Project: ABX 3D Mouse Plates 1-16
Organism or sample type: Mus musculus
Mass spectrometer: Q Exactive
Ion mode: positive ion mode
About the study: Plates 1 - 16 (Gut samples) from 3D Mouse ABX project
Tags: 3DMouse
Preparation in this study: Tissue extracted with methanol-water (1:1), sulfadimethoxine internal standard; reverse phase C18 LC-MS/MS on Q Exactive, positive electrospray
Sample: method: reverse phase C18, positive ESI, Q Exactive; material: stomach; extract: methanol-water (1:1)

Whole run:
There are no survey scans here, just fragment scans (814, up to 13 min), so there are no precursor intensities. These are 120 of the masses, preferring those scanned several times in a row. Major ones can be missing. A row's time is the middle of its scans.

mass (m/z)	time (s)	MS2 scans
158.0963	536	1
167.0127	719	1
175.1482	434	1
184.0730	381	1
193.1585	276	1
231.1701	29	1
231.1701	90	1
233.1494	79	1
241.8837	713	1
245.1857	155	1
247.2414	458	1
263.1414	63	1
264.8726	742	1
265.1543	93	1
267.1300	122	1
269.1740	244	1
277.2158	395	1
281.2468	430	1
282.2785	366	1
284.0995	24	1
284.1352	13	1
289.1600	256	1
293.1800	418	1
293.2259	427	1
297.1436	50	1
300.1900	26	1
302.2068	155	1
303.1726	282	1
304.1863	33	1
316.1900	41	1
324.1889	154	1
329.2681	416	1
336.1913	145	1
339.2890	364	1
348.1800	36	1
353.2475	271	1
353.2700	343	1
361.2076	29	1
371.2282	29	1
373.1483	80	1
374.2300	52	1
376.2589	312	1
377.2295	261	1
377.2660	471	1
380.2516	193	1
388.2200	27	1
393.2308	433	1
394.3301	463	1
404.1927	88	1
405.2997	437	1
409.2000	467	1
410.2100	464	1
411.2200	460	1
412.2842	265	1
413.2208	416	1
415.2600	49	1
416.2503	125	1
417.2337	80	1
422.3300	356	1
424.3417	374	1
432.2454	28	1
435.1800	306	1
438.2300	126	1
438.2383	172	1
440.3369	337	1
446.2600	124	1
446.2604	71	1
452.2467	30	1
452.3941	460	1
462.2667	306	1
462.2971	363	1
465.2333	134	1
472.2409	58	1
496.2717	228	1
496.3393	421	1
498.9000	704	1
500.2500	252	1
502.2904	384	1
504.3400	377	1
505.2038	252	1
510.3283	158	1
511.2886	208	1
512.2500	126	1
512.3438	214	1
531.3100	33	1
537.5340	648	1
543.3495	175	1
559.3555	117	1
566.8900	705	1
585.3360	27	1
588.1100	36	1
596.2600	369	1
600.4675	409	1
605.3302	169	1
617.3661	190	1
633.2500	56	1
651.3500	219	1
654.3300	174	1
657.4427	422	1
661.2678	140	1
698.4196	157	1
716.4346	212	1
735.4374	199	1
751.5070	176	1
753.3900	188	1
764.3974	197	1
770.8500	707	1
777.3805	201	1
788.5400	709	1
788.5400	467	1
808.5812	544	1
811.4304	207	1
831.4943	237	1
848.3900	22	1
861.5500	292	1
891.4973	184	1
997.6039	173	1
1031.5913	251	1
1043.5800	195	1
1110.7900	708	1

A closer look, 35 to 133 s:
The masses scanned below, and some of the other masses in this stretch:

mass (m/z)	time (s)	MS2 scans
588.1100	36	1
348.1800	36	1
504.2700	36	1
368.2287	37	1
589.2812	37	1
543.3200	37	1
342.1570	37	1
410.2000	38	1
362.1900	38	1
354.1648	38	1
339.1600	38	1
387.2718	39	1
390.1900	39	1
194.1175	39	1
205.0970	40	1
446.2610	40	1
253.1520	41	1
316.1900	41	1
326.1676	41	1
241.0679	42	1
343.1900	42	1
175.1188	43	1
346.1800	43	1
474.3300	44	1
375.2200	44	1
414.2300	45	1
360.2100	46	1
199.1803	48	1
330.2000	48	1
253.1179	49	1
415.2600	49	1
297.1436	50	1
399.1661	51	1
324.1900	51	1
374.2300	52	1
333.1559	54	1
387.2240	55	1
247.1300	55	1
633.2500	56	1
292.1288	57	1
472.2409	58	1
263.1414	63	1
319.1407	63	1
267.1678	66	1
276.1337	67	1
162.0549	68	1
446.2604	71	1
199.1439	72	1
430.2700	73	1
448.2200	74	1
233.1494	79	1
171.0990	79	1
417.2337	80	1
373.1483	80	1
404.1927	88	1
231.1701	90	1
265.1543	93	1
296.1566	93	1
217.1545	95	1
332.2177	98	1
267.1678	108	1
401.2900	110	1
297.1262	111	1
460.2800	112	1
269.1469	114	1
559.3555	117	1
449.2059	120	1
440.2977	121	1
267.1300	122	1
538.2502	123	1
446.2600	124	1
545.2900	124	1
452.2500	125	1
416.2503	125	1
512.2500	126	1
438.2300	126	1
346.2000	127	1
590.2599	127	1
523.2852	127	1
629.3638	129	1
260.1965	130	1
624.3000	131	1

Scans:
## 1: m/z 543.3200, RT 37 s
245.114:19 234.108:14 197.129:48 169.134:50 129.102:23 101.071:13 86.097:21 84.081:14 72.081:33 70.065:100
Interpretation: Fragments with one fitting formula: 169.134 C9H17N2O+, 101.071 C4H9N2O+, 86.097 C5H12N+, 84.081 C5H10N+, 72.081 C4H10N+, 70.065 C4H8N+. Often a marker: 86.097 (leucine or isoleucine immonium), 70.065 (proline immonium); isomers are possible. Ranked ion formulas (unconfirmed): C26H47N4O6S+ 0.09. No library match.

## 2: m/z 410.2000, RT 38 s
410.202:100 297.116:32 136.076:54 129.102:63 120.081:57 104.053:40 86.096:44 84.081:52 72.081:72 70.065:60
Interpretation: Ion C16H29N5NaO6+, likely [M+Na]+ of C16H29N5O6; structure open. A better scan would help confirm this. (p = 0.85).
Assigned peaks: 70.065: C4H8N+ | 72.081: C4H10N+ | 84.081: C5H10N+ | 86.096: C5H12N+ | 120.081: C8H10N+ | 136.076: C8H10NO+ | 297.116: C10H18N4NaO5+ (loss of C6H11NO) | 410.202: precursor

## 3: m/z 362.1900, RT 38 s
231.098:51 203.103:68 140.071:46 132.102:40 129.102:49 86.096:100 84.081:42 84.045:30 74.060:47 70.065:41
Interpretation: Ion C15H28N3O7+, likely [M+H]+ of C15H27N3O7; structure open. (p = 0.96). Class: Polypeptides.
Possible structures for C15H27N3O7 [M+H]+ (probability): 0.25 Thr-Glu-Leu, CC(C)CC(NC(=O)C(CCC(=O)O)NC(=O)C(N)C(C)O)C(=O)O | 0.09 Thr-Glu-Ile, CCC(C)C(NC(=O)C(CCC(=O)O)NC(=O)C(N)C(C)O)C(=O)O | 0.66 not listed
Assigned peaks: 70.065: C4H8N+ | 74.060: C3H8NO+ | 84.045: C4H6NO+ | 84.081: C5H10N+ | 86.096: C5H12N+ | 132.102: C6H14NO2+ | 140.071: C7H10NO2+ | 203.103: C8H15N2O4+ (loss of C7H13NO3) | 231.098: C9H15N2O5+ (loss of C6H13NO2)

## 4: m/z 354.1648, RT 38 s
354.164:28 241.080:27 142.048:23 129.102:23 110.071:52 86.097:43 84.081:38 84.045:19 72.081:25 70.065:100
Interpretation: Tentative composition C16H24N3O6+. Possibly formed in the source. (p = 0.64).
Assigned peaks: 70.065: C4H8N+ | 72.081: C4H10N+ | 84.045: C4H6NO+ | 84.081: C5H10N+ | 86.097: C5H12N+ | 110.071: C5H8N3+ | 354.164: precursor

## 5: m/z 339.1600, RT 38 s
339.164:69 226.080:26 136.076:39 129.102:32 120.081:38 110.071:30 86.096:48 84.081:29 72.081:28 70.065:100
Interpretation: Fragments with one fitting formula: 136.076 C8H10NO+, 120.081 C8H10N+, 110.071 C5H8N3+, 86.096 C5H12N+, 84.081 C5H10N+, 72.081 C4H10N+, 70.065 C4H8N+. Often a marker: 136.076 (tyrosine immonium), 120.081 (phenylalanine immonium), 110.071 (histidine immonium); isomers are possible. No formula scored well. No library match.

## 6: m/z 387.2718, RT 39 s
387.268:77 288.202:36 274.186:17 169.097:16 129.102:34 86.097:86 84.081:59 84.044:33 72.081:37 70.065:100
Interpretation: Fragments with one fitting formula: 169.097 C8H13N2O2+, 86.097 C5H12N+, 84.081 C5H10N+, 84.044 C4H6NO+, 72.081 C4H10N+, 70.065 C4H8N+. Often a marker: 86.097 (leucine or isoleucine immonium), 84.081 (lysine or pipecolate immonium), 84.044 (glutamate or glutamine fragment); isomers are possible. Ranked ion formulas (unconfirmed): C17H35N6O4+ 0.08. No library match. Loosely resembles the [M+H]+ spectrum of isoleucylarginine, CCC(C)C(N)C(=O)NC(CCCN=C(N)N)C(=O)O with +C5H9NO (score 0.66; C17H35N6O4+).

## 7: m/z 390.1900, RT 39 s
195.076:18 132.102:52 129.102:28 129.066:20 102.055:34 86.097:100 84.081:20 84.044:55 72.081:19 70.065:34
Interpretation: Fragments with one fitting formula: 132.102 C6H14NO2+, 129.066 C5H9N2O2+, 102.055 C4H8NO2+, 86.097 C5H12N+, 84.081 C5H10N+, 84.044 C4H6NO+, 72.081 C4H10N+, 70.065 C4H8N+. Often a marker: 86.097 (leucine or isoleucine immonium), 84.081 (lysine or pipecolate immonium), 84.044 (glutamate or glutamine fragment); isomers are possible. No formula scored well. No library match.

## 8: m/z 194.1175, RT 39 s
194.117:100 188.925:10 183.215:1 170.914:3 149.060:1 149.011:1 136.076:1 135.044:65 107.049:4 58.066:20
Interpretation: Tentatively (4-carboxyphenyl)methyl-trimethylazanium, C[N+](C)(C)Cc1ccc(C(=O)O)cc1 (C11H16NO2, [M]+). (p = 0.57).
Possible structures for C11H16NO2 [M]+ (probability): 0.57 (4-carboxyphenyl)methyl-trimethylazanium, C[N+](C)(C)Cc1ccc(C(=O)O)cc1 | 0.06 (3-carboxyphenyl)methyl-trimethylazanium, C[N+](C)(C)Cc1cccc(C(=O)O)c1 | 0.37 not listed
Assigned peaks: 58.066: C3H8N+ (loss of C8H8O2) | 107.049: C7H7O+ (loss of C4H9NO) | 135.044: C8H7O2+ (loss of C3H9N) | 194.117: precursor

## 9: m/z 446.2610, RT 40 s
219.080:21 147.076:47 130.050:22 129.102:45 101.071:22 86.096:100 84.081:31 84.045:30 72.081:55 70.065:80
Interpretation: Ion C19H36N5O7+, likely [M+H]+ of C19H35N5O7; structure open. A better scan would help confirm this. (p = 0.76).
Assigned peaks: 70.065: C4H8N+ | 72.081: C4H10N+ | 84.045: C4H6NO+ | 84.081: C5H10N+ | 86.096: C5H12N+ | 101.071: C4H9N2O+ | 130.050: C5H8NO3+ | 147.076: C5H11N2O3+ | 219.080: C16H11O+

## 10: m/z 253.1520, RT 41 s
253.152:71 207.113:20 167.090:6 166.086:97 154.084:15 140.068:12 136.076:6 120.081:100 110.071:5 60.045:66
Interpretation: Ion C11H22N2NaO3+, likely [M+Na]+ of C11H22N2O3; structure open. (p = 0.82). Class: Carboxylic acids and derivatives.
Assigned peaks: 60.045: C2H6NO+ (loss of C9H16NNaO2) | 120.081: C8H10N+ | 136.076: C8H10NO+ | 140.068: C5H11NNaO2+ (loss of C6H11NO) | 154.084: C6H13NNaO2+ (loss of C5H9NO) | 166.086: C9H12NO2+ | 253.152: precursor

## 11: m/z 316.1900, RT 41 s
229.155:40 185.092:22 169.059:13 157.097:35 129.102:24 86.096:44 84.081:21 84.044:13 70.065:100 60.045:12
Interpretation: Tentative composition C19H26NO3+. The call may need more than this one scan. (p = 0.65).
Possible structures for C19H25NO3 [M+H]+ (probability): 0.12 O=C(C=CC=CCCCCc1ccc(O)c(O)c1)N1CCCC1 (in silico) | 0.88 not listed
Assigned peaks: 60.045: C2H6NO+ | 70.065: C4H8N+ | 84.044: C4H6NO+ | 84.081: C5H10N+ | 86.096: C5H12N+

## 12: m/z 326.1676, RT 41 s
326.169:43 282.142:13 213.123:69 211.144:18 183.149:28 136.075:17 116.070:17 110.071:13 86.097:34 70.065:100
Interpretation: Ion C13H25N3NaO5+, likely [M+Na]+ of C13H25N3O5; structure open. (p = 0.72).
Assigned peaks: 70.065: C4H8N+ | 86.097: C5H12N+ | 110.071: C5H8N3+ | 116.070: C5H10NO2+ | 136.075: C8H10NO+ | 183.149: C10H19N2O+ (loss of C3H6NNaO4) | 211.144: C11H19N2O2+ (loss of C2H6NNaO3) | 213.123: C10H17N2O3+ (loss of C3H8NNaO2) | 282.142: C11H21N3NaO4+ (loss of C2H4O) | 326.169: precursor

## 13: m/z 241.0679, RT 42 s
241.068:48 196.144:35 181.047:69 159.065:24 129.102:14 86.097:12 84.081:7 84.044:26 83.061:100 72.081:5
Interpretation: Mass differences fit C2H4O2 to 181.047. Fragments with one fitting formula: 159.065 C7H11O4+, 84.044 C4H6NO+, 83.061 C4H7N2+. Often a marker: 84.044 (glutamate or glutamine fragment); isomers are possible. No formula scored well. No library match.

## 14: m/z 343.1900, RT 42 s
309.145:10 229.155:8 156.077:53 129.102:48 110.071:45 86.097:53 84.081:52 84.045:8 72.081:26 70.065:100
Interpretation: Fragments with one fitting formula: 156.077 C6H10N3O2+, 110.071 C5H8N3+, 86.097 C5H12N+, 84.081 C5H10N+, 84.045 C4H6NO+, 72.081 C4H10N+, 70.065 C4H8N+. Often a marker: 110.071 (histidine immonium), 86.097 (leucine or isoleucine immonium), 84.081 (lysine or pipecolate immonium); isomers are possible. No formula scored well. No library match.

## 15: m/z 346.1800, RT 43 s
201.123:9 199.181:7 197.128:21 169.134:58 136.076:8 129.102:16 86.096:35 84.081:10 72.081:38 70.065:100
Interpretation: Likely Pro-Val-Met, CSCCC(NC(=O)C(NC(=O)C1CCCN1)C(C)C)C(=O)O or a close isomer (C15H27N3O4S, [M+H]+). (p = 0.71). Class: Carboxylic acids and derivatives.
Assigned peaks: 70.065: C4H8N+ | 72.081: C4H10N+ | 84.081: C5H10N+ | 86.096: C5H12N+ | 136.076: C8H10NO+ | 169.134: C9H17N2O+ (loss of C6H11NO3S) | 197.128: C10H17N2O2+ (loss of C5H11NO2S) | 199.181: C11H23N2O+ (loss of C4H5NO3S) | 201.123: C9H17N2O3+ (loss of C6H11NOS)

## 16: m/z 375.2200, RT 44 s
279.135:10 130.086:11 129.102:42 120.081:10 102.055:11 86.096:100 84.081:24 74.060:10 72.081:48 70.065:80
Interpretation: Fragments with one fitting formula: 130.086 C6H12NO2+, 120.081 C8H10N+, 102.055 C4H8NO2+, 86.096 C5H12N+, 84.081 C5H10N+, 74.060 C3H8NO+, 72.081 C4H10N+, 70.065 C4H8N+. Often a marker: 86.096 (leucine or isoleucine immonium), 84.081 (lysine or pipecolate immonium), 70.065 (proline immonium); isomers are possible. No formula scored well. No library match.

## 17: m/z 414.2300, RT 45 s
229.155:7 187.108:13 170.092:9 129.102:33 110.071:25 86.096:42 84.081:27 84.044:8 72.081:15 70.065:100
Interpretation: Fragments with one fitting formula: 170.092 C7H12N3O2+, 110.071 C5H8N3+, 86.096 C5H12N+, 84.081 C5H10N+, 84.044 C4H6NO+, 72.081 C4H10N+, 70.065 C4H8N+. Often a marker: 110.071 (histidine immonium), 86.096 (leucine or isoleucine immonium), 84.081 (lysine or pipecolate immonium); isomers are possible. Ranked ion formulas (unconfirmed): C13H32N7O8+ 0.12. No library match.

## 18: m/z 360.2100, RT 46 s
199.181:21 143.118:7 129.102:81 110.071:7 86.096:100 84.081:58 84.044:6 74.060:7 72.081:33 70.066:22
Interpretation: Ranked ion formulas (unconfirmed): C20H30N3OS+ 0.67. The first would be C20H29N3OS as [M+H]+. Assuming C20H30N3OS+: assigned ions: 199.181 C11H23N2O+, 143.118 C7H15N2O+, 110.071 C5H8N3+, 86.096 C5H12N+, 84.081 C5H10N+, 84.044 C4H6NO+, 74.060 C3H8NO+, 72.081 C4H10N+, 70.066 C4H8N+. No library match.

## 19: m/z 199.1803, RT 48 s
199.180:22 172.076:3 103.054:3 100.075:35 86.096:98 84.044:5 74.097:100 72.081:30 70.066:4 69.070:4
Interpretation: The ion is C11H23N2O+. A better scan would help confirm this. (p = 0.92).
Assigned peaks: 69.070: C5H9+ (loss of C6H14N2O) | 72.081: C4H10N+ (loss of C7H13NO) | 74.097: C4H12N+ (loss of C7H11NO) | 84.044: C4H6NO+ (loss of C7H17N) | 86.096: C5H12N+ (loss of C6H11NO) | 100.075: C5H10NO+ (loss of C6H13N) | 199.180: precursor

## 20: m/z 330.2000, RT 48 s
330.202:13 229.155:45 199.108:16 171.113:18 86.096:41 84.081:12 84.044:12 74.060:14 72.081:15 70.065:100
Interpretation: Ion C15H28N3O5+, likely [M+H]+ of C15H27N3O5; structure open. (p = 0.71).
Assigned peaks: 70.065: C4H8N+ | 72.081: C4H10N+ | 74.060: C3H8NO+ | 84.044: C4H6NO+ | 84.081: C5H10N+ | 86.096: C5H12N+ | 171.113: C8H15N2O2+ (loss of C7H13NO3) | 199.108: C9H15N2O3+ (loss of C6H13NO2) | 229.155: C11H21N2O3+ (loss of C4H7NO2) | 330.202: precursor

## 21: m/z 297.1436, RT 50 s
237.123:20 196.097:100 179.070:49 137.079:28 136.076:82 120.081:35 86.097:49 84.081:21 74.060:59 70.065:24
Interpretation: Ion C14H21N2O5+, likely [M+H]+ of C14H20N2O5; structure open. (p = 0.98). Class: Carboxylic acids and derivatives.
Possible structures for C14H20N2O5 [M+H]+ (probability): 0.22 COC(=O)C(Cc1ccc(O)cc1)NC(=O)C(N)C(C)O (in silico) | 0.78 not listed
Assigned peaks: 70.065: C4H8N+ | 74.060: C3H8NO+ | 84.081: C5H10N+ | 86.097: C5H12N+ | 120.081: C8H10N+ (loss of C6H11NO5) | 136.076: C8H10NO+ (loss of C6H11NO4) | 179.070: C10H11O3+ (loss of C4H10N2O2) | 196.097: C10H14NO3+ (loss of C4H7NO2) | 237.123: C12H17N2O3+ (loss of C2H4O2)

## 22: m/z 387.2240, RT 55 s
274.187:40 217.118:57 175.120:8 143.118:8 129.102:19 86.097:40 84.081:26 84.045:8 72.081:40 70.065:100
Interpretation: Ion C17H31N4O6+, likely [M+H]+ of C17H30N4O6; structure open. (p = 0.95).
Assigned peaks: 70.065: C4H8N+ | 72.081: C4H10N+ | 84.045: C4H6NO+ | 84.081: C5H10N+ | 86.097: C5H12N+ | 143.118: C7H15N2O+ | 175.120: C6H15N4O2+ | 217.118: C9H17N2O4+ (loss of C8H14N2O2)

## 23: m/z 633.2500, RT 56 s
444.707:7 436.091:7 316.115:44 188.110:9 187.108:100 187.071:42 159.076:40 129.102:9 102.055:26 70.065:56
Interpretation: Fragments with one fitting formula: 159.076 C6H11N2O3+, 102.055 C4H8NO2+, 70.065 C4H8N+. Often a marker: 70.065 (proline immonium); isomers are possible. No formula scored well. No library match.

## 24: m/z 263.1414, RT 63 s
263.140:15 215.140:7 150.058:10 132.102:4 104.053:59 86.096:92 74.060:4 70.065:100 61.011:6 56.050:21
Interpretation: Ion C11H23N2O3S+, likely [M+H]+ of C11H22N2O3S; structure open. (p = 0.97). Class: Carboxylic acids and derivatives.
Possible structures for C11H22N2O3S [M+H]+ (probability): 0.42 methionylisoleucine, CCC(C)C(NC(=O)C(N)CCSC)C(=O)O | 0.58 not listed
Assigned peaks: 56.050: C3H6N+ | 61.011: C2H5S+ | 70.065: C4H8N+ (loss of C7H15NO3S) | 74.060: C3H8NO+ (loss of C8H15NO2S) | 86.096: C5H12N+ (loss of C6H11NO3S) | 104.053: C4H10NS+ (loss of C7H13NO3) | 132.102: C6H14NO2+ (loss of C5H9NOS) | 150.058: C5H12NO2S+ (loss of C6H11NO) | 215.140: C10H19N2O3+ (loss of CH4S) | 263.140: precursor

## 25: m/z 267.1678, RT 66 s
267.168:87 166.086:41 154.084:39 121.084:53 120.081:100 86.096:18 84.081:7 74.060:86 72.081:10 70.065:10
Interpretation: Tentative composition C12H24N2NaO3+. Another ion of the same compound would help confirm this. (p = 0.84).
Assigned peaks: 70.065: C4H8N+ (loss of C8H16NNaO3) | 72.081: C4H10N+ (loss of C8H14NNaO3) | 74.060: C3H8NO+ (loss of C9H16NNaO2) | 84.081: C5H10N+ (loss of C7H14NNaO3) | 86.096: C5H12N+ (loss of C7H12NNaO3) | 120.081: C8H10N+ | 154.084: C6H13NNaO2+ (loss of C6H11NO) | 166.086: C9H12NO2+ | 267.168: precursor

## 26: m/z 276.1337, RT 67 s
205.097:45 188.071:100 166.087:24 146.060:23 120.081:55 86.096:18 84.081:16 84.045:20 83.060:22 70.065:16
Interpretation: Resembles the [M+H]+ spectrum of H-phe-trp-oh (NC(Cc1ccccc1)C(=O)NC(Cc1c[nH]c2ccccc12)C(=O)O, m/z 352.1656); the precursor differs by -C6H4. Ion C14H18N3O3+, neutral C14H17N3O3. The link is tentative.
Assigned peaks: 70.065: C4H8N+ | 83.060: C4H7N2+ (loss of C10H11NO3) | 84.045: C4H6NO+ (loss of C10H12N2O2) | 84.081: C5H10N+ (loss of C9H8N2O3) | 86.096: C5H12N+ (loss of C9H6N2O3) | 120.081: C8H10N+ (loss of C6H8N2O3) | 146.060: C9H8NO+ (loss of C5H10N2O2) | 166.087: C9H12NO2+ (loss of C5H6N2O) | 188.071: C11H10NO2+ (loss of C3H8N2O) | 205.097: C11H13N2O2+ (loss of C3H5NO)

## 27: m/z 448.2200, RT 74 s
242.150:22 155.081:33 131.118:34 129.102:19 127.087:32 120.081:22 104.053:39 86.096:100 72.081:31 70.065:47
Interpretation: Fragments with one fitting formula: 155.081 C7H11N2O2+, 131.118 C6H15N2O+, 127.087 C6H11N2O+, 120.081 C8H10N+, 86.096 C5H12N+, 72.081 C4H10N+, 70.065 C4H8N+. Often a marker: 120.081 (phenylalanine immonium), 86.096 (leucine or isoleucine immonium), 70.065 (proline immonium); isomers are possible. No formula scored well. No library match.

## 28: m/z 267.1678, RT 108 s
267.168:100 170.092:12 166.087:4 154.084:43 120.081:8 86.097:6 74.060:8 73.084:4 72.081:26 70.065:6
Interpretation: Ion C12H24N2NaO3+, likely [M+Na]+ of C12H24N2O3; structure open. (p = 0.97). Class: Carboxylic acids and derivatives.
Possible structures for C12H24N2O3 [M+Na]+ (probability): 0.21 Leucylleucine, CC(C)CC(N)C(=O)NC(CC(C)C)C(=O)O | 0.09 Isoleucylisoleucine, CCC(C)C(N)C(=O)NC(C(=O)O)C(C)CC | 0.07 H-Ile-Leu-OH, CCC(C)C(N)C(=O)NC(CC(C)C)C(=O)O | 0.05 H-Leu-Ile-OH, CCC(C)C(NC(=O)C(N)CC(C)C)C(=O)O | 0.58 not listed
Assigned peaks: 70.065: C4H8N+ (loss of C8H16NNaO3) | 72.081: C4H10N+ (loss of C8H14NNaO3) | 74.060: C3H8NO+ (loss of C9H16NNaO2) | 86.097: C5H12N+ (loss of C7H12NNaO3) | 120.081: C8H10N+ | 154.084: C6H13NNaO2+ (loss of C6H11NO) | 166.087: C9H12NO2+ | 267.168: precursor

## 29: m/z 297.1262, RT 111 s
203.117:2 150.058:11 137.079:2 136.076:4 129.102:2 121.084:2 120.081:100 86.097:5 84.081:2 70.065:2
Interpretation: Level 2: H-Phe-Met-OH | C14H20N2O3S | [M+H]+ | C(CCSC)(NC(=O)C(N)Cc1ccccc1)C(=O)O Regioisomers cannot be ruled out by MS2.
Assigned peaks: 70.065: C4H8N+ | 84.081: C5H10N+ | 86.097: C5H12N+ | 120.081: C8H10N+ phenylalanine immonium | 136.076: C8H10NO+ (loss of C6H11NO2S) | 150.058: C5H12NO2S+ from *NC(CCSC)C(=O)O | 203.117: C12H15N2O+ (loss of C2H6O2S)

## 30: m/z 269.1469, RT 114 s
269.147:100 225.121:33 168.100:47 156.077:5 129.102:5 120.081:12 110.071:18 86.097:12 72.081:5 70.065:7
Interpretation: Ion C11H22N2NaO4+, likely [M+Na]+ of C11H22N2O4; structure open. (p = 0.93).
Assigned peaks: 70.065: C4H8N+ (loss of C7H14NNaO4) | 72.081: C4H10N+ (loss of C7H12NNaO4) | 86.097: C5H12N+ (loss of C6H10NNaO4) | 120.081: C8H10N+ | 168.100: C7H15NNaO2+ (loss of C4H7NO2) | 225.121: C9H18N2NaO3+ (loss of C2H4O) | 269.147: precursor

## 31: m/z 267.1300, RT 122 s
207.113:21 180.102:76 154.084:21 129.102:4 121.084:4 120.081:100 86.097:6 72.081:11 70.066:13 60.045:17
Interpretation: Fragments with one fitting formula: 86.097 C5H12N+, 72.081 C4H10N+, 70.066 C4H8N+, 60.045 C2H6NO+. No formula scored well. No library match.

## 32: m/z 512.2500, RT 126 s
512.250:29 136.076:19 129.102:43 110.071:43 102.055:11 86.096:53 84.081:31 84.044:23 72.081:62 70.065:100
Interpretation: Fragments with one fitting formula: 110.071 C5H8N3+, 102.055 C4H8NO2+, 86.096 C5H12N+, 84.081 C5H10N+, 84.044 C4H6NO+, 72.081 C4H10N+, 70.065 C4H8N+. Often a marker: 110.071 (histidine immonium), 86.096 (leucine or isoleucine immonium), 84.081 (lysine or pipecolate immonium); isomers are possible. Ranked ion formulas (unconfirmed): C26H34N5O6+ 0.11. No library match.

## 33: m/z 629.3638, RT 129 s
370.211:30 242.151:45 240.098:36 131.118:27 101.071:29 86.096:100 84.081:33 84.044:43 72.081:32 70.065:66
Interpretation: Fragments with one fitting formula: 131.118 C6H15N2O+, 101.071 C4H9N2O+, 86.096 C5H12N+, 84.081 C5H10N+, 84.044 C4H6NO+, 72.081 C4H10N+, 70.065 C4H8N+. Often a marker: 86.096 (leucine or isoleucine immonium), 84.081 (lysine or pipecolate immonium), 84.044 (glutamate or glutamine fragment); isomers are possible. No formula scored well. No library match.

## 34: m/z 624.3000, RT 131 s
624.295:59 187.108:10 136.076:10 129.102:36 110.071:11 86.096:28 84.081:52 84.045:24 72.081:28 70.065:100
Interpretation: Fragments with one fitting formula: 136.076 C8H10NO+, 110.071 C5H8N3+, 86.096 C5H12N+, 84.081 C5H10N+, 84.045 C4H6NO+, 72.081 C4H10N+, 70.065 C4H8N+. Often a marker: 86.096 (leucine or isoleucine immonium), 84.081 (lysine or pipecolate immonium), 84.045 (glutamate or glutamine fragment); isomers are possible. No formula scored well. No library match.

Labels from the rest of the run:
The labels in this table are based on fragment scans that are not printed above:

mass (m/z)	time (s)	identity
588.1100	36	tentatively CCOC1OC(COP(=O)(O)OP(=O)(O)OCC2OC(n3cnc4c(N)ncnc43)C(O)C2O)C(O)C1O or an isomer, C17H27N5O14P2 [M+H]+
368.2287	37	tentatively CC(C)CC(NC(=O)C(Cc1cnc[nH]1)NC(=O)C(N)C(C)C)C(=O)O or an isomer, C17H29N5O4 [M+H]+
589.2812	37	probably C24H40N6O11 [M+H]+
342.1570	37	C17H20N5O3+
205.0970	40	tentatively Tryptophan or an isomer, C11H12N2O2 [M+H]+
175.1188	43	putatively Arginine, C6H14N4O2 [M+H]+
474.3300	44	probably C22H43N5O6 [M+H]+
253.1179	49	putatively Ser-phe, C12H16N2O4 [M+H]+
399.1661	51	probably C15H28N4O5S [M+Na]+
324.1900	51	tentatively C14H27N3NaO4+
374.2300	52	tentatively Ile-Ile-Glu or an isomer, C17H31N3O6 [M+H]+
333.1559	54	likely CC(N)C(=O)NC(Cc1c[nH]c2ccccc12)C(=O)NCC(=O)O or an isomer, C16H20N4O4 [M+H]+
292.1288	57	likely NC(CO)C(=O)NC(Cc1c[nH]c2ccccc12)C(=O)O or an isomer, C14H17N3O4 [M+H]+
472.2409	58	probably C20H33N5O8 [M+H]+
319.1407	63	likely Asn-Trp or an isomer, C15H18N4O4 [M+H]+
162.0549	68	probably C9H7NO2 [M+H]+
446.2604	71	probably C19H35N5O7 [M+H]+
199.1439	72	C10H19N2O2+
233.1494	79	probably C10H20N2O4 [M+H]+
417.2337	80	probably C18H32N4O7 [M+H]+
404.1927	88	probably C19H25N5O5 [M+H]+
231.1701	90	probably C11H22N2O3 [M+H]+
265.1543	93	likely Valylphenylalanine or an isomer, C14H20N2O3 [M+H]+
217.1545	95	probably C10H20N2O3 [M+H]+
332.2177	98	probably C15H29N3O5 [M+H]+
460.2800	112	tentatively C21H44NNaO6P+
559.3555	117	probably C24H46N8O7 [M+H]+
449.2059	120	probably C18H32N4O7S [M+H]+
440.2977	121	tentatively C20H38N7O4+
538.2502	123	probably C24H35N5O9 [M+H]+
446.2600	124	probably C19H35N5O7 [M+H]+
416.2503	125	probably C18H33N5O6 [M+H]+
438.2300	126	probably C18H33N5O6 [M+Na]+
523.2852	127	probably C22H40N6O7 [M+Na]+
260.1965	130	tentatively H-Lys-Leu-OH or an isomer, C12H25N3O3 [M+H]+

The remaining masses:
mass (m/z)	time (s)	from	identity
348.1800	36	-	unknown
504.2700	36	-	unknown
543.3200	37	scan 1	unknown
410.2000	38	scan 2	probably C16H29N5O6 [M+Na]+
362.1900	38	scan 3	probably C15H27N3O7 [M+H]+
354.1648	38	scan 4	tentatively C16H24N3O6+
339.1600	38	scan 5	unknown
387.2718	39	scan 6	unknown
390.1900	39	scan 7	unknown
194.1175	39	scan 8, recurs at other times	tentatively (4-carboxyphenyl)methyl-trimethylazanium, C11H16NO2 [M]+, usually a lab contaminant (perhaps background, or a peak's tail)
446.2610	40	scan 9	probably C19H35N5O7 [M+H]+
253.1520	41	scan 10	probably C11H22N2O3 [M+Na]+
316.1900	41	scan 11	tentatively C19H26NO3+
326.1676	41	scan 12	probably C13H25N3O5 [M+Na]+
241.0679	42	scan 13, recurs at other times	unknown (perhaps background, or a peak's tail)
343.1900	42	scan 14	unknown
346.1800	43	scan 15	likely Pro-Val-Met or an isomer, C15H27N3O4S [M+H]+
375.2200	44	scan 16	unknown
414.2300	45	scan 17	unknown
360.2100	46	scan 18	unknown
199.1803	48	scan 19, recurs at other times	probably C11H23N2O+ (perhaps background, or a peak's tail)
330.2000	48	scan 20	probably C15H27N3O5 [M+H]+
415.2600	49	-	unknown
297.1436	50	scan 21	probably C14H20N2O5 [M+H]+
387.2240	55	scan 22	probably C17H30N4O6 [M+H]+
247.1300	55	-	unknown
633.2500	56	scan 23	unknown
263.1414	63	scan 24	probably C11H22N2O3S [M+H]+
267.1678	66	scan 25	tentatively C12H24N2NaO3+
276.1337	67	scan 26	probably C14H17N3O3 [M+H]+
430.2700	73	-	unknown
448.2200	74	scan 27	unknown
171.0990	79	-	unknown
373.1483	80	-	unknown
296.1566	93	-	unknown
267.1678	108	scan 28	probably C12H24N2O3 [M+Na]+
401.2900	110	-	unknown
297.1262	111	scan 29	putatively H-Phe-Met-OH, C14H20N2O3S [M+H]+
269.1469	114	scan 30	probably C11H22N2O4 [M+Na]+
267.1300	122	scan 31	unknown
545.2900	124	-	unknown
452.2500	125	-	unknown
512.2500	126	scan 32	unknown
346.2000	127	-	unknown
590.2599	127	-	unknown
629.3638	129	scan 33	unknown
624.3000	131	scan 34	unknown